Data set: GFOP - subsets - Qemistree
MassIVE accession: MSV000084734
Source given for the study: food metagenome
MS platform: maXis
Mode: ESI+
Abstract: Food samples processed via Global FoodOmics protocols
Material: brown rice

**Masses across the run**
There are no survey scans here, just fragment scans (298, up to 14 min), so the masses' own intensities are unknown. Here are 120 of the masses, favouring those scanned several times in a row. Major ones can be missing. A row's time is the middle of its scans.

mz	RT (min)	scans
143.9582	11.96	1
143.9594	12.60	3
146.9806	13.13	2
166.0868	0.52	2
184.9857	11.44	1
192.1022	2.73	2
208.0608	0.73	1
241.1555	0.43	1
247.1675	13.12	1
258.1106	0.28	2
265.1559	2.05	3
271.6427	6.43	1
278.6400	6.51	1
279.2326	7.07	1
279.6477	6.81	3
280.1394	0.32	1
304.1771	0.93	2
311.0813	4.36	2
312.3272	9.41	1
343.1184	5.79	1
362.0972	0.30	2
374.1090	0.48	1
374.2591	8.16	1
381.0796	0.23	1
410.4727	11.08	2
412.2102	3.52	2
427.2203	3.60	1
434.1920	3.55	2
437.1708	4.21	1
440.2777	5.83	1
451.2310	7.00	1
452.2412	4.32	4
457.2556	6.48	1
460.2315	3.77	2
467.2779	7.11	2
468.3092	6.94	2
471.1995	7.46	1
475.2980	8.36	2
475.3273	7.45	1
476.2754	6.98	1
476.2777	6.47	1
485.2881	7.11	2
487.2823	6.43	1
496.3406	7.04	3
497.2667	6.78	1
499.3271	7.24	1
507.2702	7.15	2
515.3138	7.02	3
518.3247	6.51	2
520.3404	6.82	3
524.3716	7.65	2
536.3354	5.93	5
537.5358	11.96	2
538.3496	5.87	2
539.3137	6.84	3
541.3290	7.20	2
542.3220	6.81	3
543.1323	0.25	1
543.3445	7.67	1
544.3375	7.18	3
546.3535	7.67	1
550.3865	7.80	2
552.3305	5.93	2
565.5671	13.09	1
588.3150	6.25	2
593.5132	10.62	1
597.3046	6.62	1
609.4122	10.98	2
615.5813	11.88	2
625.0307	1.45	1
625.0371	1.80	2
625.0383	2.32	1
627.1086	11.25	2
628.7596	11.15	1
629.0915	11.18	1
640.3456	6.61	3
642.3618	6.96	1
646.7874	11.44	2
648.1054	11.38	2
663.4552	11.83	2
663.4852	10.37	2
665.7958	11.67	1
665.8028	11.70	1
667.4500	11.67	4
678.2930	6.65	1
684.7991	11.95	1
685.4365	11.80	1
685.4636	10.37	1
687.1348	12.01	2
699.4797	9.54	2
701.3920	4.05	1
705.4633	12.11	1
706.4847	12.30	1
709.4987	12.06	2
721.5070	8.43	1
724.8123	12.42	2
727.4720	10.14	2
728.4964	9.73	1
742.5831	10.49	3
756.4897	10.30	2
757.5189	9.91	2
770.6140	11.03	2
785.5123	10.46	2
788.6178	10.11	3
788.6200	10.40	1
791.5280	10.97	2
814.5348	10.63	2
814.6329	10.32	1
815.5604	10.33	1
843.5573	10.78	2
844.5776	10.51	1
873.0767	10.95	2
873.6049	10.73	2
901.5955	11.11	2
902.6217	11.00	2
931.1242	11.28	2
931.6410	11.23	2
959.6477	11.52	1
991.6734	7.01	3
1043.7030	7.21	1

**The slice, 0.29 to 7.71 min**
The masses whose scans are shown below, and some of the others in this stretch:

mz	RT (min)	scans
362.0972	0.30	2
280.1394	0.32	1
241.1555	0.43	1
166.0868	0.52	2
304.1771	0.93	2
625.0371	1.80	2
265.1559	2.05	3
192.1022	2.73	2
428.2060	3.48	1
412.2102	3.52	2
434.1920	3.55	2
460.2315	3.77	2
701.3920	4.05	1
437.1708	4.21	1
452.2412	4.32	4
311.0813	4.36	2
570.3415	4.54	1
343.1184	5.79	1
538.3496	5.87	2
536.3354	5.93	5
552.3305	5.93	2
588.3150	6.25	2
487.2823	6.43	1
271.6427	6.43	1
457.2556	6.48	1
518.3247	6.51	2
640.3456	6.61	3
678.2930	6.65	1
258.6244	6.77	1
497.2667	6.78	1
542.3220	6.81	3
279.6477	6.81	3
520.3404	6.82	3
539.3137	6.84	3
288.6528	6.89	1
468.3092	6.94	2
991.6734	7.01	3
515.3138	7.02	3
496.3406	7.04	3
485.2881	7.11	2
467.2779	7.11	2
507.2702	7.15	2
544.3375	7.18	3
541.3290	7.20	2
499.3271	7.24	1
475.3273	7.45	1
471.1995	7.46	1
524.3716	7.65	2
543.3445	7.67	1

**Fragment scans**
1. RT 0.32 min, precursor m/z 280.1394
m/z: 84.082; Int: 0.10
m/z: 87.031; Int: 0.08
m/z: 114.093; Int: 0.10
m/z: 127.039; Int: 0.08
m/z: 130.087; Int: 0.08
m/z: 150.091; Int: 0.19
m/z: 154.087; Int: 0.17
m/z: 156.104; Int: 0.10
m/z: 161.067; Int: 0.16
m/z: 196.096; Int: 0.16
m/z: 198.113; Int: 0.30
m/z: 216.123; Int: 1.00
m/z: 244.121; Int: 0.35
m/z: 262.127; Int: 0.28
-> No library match. No formula scored well. Neutral losses: CH2O2 + H2O to 216.123. By mass alone: 130.087 C6H12NO2+.

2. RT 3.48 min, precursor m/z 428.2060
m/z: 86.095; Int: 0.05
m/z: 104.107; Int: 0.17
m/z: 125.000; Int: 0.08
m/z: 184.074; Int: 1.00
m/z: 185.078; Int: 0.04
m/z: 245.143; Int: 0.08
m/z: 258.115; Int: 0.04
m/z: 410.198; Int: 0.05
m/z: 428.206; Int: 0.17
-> Likely the lipid LPC 9:1;O2 (C17H34NO9P, [M+H]+). (p = 0.78).
Annotated peaks: 104.107 = C5H14NO+; 125.000 = C2H6O4P+; 184.074 = C5H15NO4P+; 428.206 = C17H35NO9P+ (precursor)

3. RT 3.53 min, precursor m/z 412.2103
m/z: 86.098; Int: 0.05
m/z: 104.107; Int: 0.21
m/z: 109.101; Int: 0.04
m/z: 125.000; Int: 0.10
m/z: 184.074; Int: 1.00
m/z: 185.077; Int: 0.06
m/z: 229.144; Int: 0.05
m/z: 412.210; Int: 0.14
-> Tentatively the lipid LPC 9:1;O (C17H34NO8P, [M+H]+). (p = 0.51).
Annotated peaks: 86.098 = C5H12N+; 104.107 = C5H14NO+; 125.000 = C2H6O4P+; 184.074 = C5H15NO4P+; 229.144 = C12H21O4+; 412.210 = C17H35NO8P+ (precursor)

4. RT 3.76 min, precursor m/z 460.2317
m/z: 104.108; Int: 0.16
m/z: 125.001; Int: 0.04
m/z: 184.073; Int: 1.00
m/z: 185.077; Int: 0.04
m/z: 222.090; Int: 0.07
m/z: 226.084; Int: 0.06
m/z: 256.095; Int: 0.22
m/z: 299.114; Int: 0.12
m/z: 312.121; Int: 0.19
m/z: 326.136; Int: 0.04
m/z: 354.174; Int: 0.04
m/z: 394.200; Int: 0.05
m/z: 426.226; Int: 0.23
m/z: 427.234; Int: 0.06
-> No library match. Formula candidates: C23H35NNaO7+ 0.39. By mass alone: 104.108 C5H14NO+. Possible markers: 104.108 (choline).

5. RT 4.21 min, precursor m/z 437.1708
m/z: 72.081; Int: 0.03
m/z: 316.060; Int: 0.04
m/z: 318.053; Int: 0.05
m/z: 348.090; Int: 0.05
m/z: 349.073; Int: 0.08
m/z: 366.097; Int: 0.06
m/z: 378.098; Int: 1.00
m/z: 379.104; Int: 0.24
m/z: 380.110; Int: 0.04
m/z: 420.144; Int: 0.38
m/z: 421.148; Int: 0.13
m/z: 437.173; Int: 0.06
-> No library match. Formula candidates: C24H25N2O6+ 0.81. If C24H25N2O6+: fragment formulas: 420.144 C24H22NO6+, 378.098 C21H16NO6+, 366.097 C20H16NO6+, 349.073 C20H13O6+. Neutral losses: NH3 to 420.144, C3H9N to 378.098.

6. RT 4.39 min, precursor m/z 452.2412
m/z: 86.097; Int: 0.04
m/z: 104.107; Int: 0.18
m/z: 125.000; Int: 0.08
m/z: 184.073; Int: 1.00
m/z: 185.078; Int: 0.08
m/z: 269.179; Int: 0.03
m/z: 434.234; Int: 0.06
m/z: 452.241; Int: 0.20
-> Tentatively the lipid LPC 12:2;O (C20H38NO8P, [M+H]+). (p = 0.80).
Annotated peaks: 104.107 = C5H14NO+; 125.000 = C2H6O4P+; 184.073 = C5H15NO4P+; 452.241 = C20H39NO8P+ (precursor)

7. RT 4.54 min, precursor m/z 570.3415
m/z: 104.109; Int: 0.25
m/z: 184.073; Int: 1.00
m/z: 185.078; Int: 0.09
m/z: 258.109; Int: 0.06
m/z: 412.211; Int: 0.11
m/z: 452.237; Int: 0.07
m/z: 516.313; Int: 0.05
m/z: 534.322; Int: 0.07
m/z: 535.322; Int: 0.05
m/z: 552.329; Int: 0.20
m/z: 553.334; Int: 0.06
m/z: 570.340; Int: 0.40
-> Tentatively the lipid LPC 18:1;O3 (C26H52NO10P, [M+H]+). (p = 0.91).
Annotated peaks: 412.211 = C17H35NO8P+; 516.313 = C26H47NO7P+; 534.322 = C26H49NO8P+; 570.340 = C26H53NO10P+ (precursor)

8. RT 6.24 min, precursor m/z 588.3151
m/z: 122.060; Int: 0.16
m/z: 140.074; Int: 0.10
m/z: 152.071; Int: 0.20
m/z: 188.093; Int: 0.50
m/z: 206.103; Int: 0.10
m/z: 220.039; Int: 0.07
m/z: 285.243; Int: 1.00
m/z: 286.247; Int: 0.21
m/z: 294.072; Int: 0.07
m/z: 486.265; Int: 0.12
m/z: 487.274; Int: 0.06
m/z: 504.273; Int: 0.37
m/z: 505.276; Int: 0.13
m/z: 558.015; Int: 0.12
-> C25H51NO12P+; most likely C25H50NO12P as [M+H]+. No structure assigned. (p = 0.70).
Annotated peaks: 122.060 = C7H8NO+; 152.071 = C8H10NO2+; 188.093 = C8H14NO4+; 206.103 = C8H16NO5+; 220.039 = C7H11NO5P+; 285.243 = C17H33O3+; 486.265 = C24H41NO7P+; 504.273 = C24H43NO8P+

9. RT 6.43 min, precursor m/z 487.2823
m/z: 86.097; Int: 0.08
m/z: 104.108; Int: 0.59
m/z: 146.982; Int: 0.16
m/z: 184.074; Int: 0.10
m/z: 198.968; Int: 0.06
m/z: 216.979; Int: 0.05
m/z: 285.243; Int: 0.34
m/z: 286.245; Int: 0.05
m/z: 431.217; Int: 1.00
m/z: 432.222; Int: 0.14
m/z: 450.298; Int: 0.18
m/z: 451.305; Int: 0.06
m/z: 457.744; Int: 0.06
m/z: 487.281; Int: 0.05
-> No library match. No formula scored well. By mass alone: 104.108 C5H14NO+, 86.097 C5H12N+. Possible markers: 104.108 (choline).

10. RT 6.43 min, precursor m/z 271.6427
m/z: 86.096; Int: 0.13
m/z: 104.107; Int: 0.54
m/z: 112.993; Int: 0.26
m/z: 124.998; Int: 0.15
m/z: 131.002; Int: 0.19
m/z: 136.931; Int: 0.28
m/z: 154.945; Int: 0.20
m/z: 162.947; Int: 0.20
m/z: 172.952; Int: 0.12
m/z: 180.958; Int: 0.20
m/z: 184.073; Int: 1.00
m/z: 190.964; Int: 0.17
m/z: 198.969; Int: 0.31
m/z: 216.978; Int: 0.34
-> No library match. No formula scored well.

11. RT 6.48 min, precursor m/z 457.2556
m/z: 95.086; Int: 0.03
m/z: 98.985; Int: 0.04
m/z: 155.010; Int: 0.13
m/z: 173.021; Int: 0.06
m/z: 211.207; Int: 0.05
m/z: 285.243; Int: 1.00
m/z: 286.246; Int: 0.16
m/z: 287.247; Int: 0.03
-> Tentatively the lipid LPG 14:0 (C20H41O9P, [M+H]+). (p = 0.68).
Annotated peaks: 98.985 = H4O4P+; 155.010 = C3H8O5P+; 173.021 = C3H10O6P+; 211.207 = C14H27O+; 285.243 = C17H33O3+

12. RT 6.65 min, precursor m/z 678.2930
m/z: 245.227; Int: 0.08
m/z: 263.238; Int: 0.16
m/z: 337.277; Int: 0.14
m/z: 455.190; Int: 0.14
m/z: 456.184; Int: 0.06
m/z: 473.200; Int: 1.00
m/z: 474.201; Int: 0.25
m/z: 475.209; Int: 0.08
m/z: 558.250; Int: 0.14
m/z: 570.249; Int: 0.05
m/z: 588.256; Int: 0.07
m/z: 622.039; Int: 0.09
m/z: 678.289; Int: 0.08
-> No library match. Formula candidates: C38H48NO6S2+ 0.29.

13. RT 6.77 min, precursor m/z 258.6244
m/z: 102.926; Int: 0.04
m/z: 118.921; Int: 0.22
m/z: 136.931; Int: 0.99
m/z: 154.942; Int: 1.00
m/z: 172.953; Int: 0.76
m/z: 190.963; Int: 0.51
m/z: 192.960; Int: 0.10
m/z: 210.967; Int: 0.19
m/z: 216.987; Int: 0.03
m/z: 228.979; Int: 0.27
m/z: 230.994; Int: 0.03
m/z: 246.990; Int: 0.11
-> Reads as inorganic or metal-containing ion. (p = 0.80)

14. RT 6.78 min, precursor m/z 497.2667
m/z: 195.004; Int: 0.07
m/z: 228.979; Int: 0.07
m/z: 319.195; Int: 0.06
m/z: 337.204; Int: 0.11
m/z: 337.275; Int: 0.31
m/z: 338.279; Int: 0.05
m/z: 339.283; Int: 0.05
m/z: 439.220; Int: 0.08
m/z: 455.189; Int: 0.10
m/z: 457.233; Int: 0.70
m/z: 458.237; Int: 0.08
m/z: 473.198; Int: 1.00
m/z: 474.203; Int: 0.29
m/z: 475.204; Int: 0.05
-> Best ion formula, uncertain: C24H43NaO7P+. Another ion of the same compound would help confirm this. Some main peaks are unassigned, so the spectrum may be mixed.

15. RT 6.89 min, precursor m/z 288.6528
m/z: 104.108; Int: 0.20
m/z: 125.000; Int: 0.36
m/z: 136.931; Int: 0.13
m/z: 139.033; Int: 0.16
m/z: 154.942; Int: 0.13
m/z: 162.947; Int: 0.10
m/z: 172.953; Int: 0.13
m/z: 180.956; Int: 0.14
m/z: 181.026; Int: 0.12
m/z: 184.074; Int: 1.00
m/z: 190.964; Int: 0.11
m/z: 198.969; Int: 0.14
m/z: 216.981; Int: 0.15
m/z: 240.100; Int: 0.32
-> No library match. No formula scored well.

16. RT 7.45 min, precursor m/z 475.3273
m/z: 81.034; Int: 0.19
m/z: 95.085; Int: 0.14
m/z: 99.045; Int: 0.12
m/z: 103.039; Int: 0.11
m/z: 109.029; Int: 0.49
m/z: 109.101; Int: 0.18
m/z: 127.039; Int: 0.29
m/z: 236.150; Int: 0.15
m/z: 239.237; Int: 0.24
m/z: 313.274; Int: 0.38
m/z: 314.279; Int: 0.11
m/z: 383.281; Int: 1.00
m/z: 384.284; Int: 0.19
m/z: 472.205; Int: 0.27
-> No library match. Formula candidates: C25H47O8+ 0.62. The first would be C25H46O8 as [M+H]+. If C25H47O8+: assigned ions: 383.281 C22H39O5+, 313.274 C19H37O3+, 239.237 C16H31O+, 127.039 C6H7O3+, 109.101 C8H13+, 109.029 C6H5O2+, 103.039 C4H7O3+, 99.045 C5H7O2+, 81.034 C5H5O+. Neutral losses: C6H10O5 to 313.274.

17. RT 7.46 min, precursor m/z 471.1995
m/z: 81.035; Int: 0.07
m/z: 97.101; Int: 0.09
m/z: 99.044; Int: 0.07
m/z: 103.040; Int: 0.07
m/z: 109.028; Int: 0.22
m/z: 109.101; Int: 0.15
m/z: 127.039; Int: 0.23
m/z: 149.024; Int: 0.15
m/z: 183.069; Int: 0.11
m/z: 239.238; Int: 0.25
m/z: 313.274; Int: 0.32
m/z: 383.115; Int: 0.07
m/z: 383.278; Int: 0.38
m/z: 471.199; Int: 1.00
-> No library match. No formula scored well. By mass alone: 109.101 C8H13+, 97.101 C7H13+.

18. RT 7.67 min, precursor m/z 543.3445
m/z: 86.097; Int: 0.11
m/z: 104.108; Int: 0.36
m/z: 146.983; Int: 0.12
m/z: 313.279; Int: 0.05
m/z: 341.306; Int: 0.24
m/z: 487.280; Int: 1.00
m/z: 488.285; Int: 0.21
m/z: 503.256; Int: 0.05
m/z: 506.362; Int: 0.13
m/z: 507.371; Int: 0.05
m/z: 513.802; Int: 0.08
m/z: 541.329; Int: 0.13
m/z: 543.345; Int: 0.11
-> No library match. No formula scored well. By mass alone: 104.108 C5H14NO+, 86.097 C5H12N+. Possible markers: 104.108 (choline).

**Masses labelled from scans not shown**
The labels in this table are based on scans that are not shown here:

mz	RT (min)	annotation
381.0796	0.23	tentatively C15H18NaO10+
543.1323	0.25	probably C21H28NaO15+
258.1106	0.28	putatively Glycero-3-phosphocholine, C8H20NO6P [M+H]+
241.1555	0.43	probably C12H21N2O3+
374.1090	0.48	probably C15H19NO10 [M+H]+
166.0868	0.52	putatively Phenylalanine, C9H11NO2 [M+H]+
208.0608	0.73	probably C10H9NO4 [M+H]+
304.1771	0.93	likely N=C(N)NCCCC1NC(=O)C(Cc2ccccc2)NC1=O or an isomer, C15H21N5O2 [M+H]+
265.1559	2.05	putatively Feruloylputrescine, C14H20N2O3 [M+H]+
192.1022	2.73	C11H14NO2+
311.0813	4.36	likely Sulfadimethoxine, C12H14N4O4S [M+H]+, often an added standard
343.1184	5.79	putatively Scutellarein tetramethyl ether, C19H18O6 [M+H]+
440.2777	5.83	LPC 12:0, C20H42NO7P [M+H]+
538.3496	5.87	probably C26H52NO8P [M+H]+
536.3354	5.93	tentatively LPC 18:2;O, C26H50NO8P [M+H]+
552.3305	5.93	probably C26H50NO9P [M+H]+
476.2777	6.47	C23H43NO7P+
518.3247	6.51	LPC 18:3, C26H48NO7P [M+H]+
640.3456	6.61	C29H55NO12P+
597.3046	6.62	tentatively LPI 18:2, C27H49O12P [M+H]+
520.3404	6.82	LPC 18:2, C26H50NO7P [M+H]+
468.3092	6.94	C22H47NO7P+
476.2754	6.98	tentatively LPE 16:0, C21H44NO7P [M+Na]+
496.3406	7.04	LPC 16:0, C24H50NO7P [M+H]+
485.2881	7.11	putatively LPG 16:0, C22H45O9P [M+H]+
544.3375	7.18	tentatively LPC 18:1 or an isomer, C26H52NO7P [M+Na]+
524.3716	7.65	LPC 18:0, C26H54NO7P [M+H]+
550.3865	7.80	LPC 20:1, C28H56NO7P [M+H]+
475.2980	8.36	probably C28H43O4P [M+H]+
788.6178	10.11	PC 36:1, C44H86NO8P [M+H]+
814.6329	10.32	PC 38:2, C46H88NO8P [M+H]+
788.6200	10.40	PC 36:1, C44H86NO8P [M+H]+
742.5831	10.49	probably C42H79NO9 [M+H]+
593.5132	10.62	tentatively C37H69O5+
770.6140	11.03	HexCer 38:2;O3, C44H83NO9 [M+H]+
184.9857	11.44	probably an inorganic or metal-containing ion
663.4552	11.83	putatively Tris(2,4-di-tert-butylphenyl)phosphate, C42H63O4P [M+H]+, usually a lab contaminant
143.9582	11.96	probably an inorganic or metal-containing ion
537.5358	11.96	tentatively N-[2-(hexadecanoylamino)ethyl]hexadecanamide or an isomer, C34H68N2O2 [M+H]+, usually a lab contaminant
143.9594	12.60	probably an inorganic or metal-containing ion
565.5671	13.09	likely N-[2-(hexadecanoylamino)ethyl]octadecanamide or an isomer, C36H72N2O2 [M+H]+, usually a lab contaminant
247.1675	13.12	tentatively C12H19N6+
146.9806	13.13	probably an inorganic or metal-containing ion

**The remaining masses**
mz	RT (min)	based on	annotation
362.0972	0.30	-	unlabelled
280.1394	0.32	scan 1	unlabelled
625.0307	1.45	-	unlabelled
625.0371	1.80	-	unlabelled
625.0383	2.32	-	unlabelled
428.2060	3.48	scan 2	likely LPC 9:1;O2, C17H34NO9P [M+H]+
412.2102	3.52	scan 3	tentatively LPC 9:1;O, C17H34NO8P [M+H]+
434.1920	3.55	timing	probably [M+Na]+ of the molecule that gives 412.2102 (tentatively LPC 9:1;O)
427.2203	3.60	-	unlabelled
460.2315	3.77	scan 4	unlabelled
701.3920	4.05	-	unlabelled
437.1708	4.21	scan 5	unlabelled
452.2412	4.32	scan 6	tentatively LPC 12:2;O, C20H38NO8P [M+H]+
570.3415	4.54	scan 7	tentatively LPC 18:1;O3, C26H52NO10P [M+H]+
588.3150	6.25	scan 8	probably C25H50NO12P [M+H]+
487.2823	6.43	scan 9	unlabelled
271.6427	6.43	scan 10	unlabelled
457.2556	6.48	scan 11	tentatively LPG 14:0, C20H41O9P [M+H]+
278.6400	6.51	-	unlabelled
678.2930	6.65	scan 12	unlabelled
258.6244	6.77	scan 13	probably an inorganic or metal-containing ion
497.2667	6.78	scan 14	tentatively C24H43NaO7P+ (the spectrum may be mixed)
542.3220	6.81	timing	probably [M+Na]+ of the molecule that gives 520.3404 (LPC 18:2)
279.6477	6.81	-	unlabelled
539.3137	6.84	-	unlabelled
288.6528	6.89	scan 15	unlabelled
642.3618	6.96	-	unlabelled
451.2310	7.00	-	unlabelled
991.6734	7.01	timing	probably [2M+H]+ of the molecule that gives 496.3406 (LPC 16:0)
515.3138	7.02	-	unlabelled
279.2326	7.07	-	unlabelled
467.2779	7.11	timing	probably [M+H-H2O]+ of the molecule that gives 485.2881 (putatively LPG 16:0)
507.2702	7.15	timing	probably [M+Na]+ of the molecule that gives 485.2881 (putatively LPG 16:0)
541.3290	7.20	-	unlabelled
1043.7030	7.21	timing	probably [2M+H]+ of the molecule that gives 544.3375 (tentatively LPC 18:1 or an isomer)
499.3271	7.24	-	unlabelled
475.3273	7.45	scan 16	unlabelled
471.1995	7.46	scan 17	unlabelled
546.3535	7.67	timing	probably [M+Na]+ of the molecule that gives 524.3716 (LPC 18:0)
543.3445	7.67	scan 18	unlabelled
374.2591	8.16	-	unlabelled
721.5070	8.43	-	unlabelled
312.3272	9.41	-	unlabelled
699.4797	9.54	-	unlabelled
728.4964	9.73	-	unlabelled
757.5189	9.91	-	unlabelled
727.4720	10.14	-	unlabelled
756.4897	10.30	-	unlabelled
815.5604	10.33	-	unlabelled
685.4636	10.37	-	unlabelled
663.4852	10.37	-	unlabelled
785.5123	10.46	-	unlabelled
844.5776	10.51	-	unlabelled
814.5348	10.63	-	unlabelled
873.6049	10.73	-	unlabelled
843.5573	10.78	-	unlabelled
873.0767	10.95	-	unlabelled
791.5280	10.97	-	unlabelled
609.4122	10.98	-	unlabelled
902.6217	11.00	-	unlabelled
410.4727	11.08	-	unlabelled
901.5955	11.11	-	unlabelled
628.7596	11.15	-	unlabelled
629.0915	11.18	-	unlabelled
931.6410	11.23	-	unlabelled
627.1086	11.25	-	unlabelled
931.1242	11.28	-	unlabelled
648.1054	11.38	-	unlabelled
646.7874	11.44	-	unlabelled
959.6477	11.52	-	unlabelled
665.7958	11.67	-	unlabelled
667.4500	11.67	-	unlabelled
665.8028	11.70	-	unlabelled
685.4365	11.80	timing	probably [M+Na]+ of the molecule that gives 663.4552 (putatively Tris(2,4-di-tert-butylphenyl)phosphate), usually a lab contaminant
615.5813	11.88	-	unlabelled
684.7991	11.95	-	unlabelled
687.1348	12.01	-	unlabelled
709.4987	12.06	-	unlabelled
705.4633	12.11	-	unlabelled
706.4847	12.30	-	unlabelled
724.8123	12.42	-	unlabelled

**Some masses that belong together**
- At 3.52 min, 2 masses probably come from one molecule, tentatively LPC 9:1;O (C17H34NO8P): 412.2102 [M+H]+ and 434.1920 [M+Na]+.
- At 6.82 min, 2 masses probably come from one molecule, LPC 18:2 (C26H50NO7P): 520.3404 [M+H]+ and 542.3220 [M+Na]+.
- At 7.04 min, 2 masses probably come from one molecule, LPC 16:0 (C24H50NO7P): 496.3406 [M+H]+ and 991.6734 [2M+H]+.
- At 7.11 min, 3 masses probably come from one molecule, putatively LPG 16:0 (C22H45O9P): 485.2881 [M+H]+, 507.2702 [M+Na]+ and 467.2779 [M+H-H2O]+.
- At 7.18 min, 2 masses probably come from one molecule, tentatively LPC 18:1 or an isomer (C26H52NO7P): 544.3375 [M+Na]+ and 1043.7030 [2M+H]+.
- At 7.65 min, 2 masses probably come from one molecule, LPC 18:0 (C26H54NO7P): 524.3716 [M+H]+ and 546.3535 [M+Na]+.
- At 11.83 min, 2 masses probably come from one molecule, putatively Tris(2,4-di-tert-butylphenyl)phosphate (C42H63O4P), usually a lab contaminant: 663.4552 [M+H]+ and 685.4365 [M+Na]+.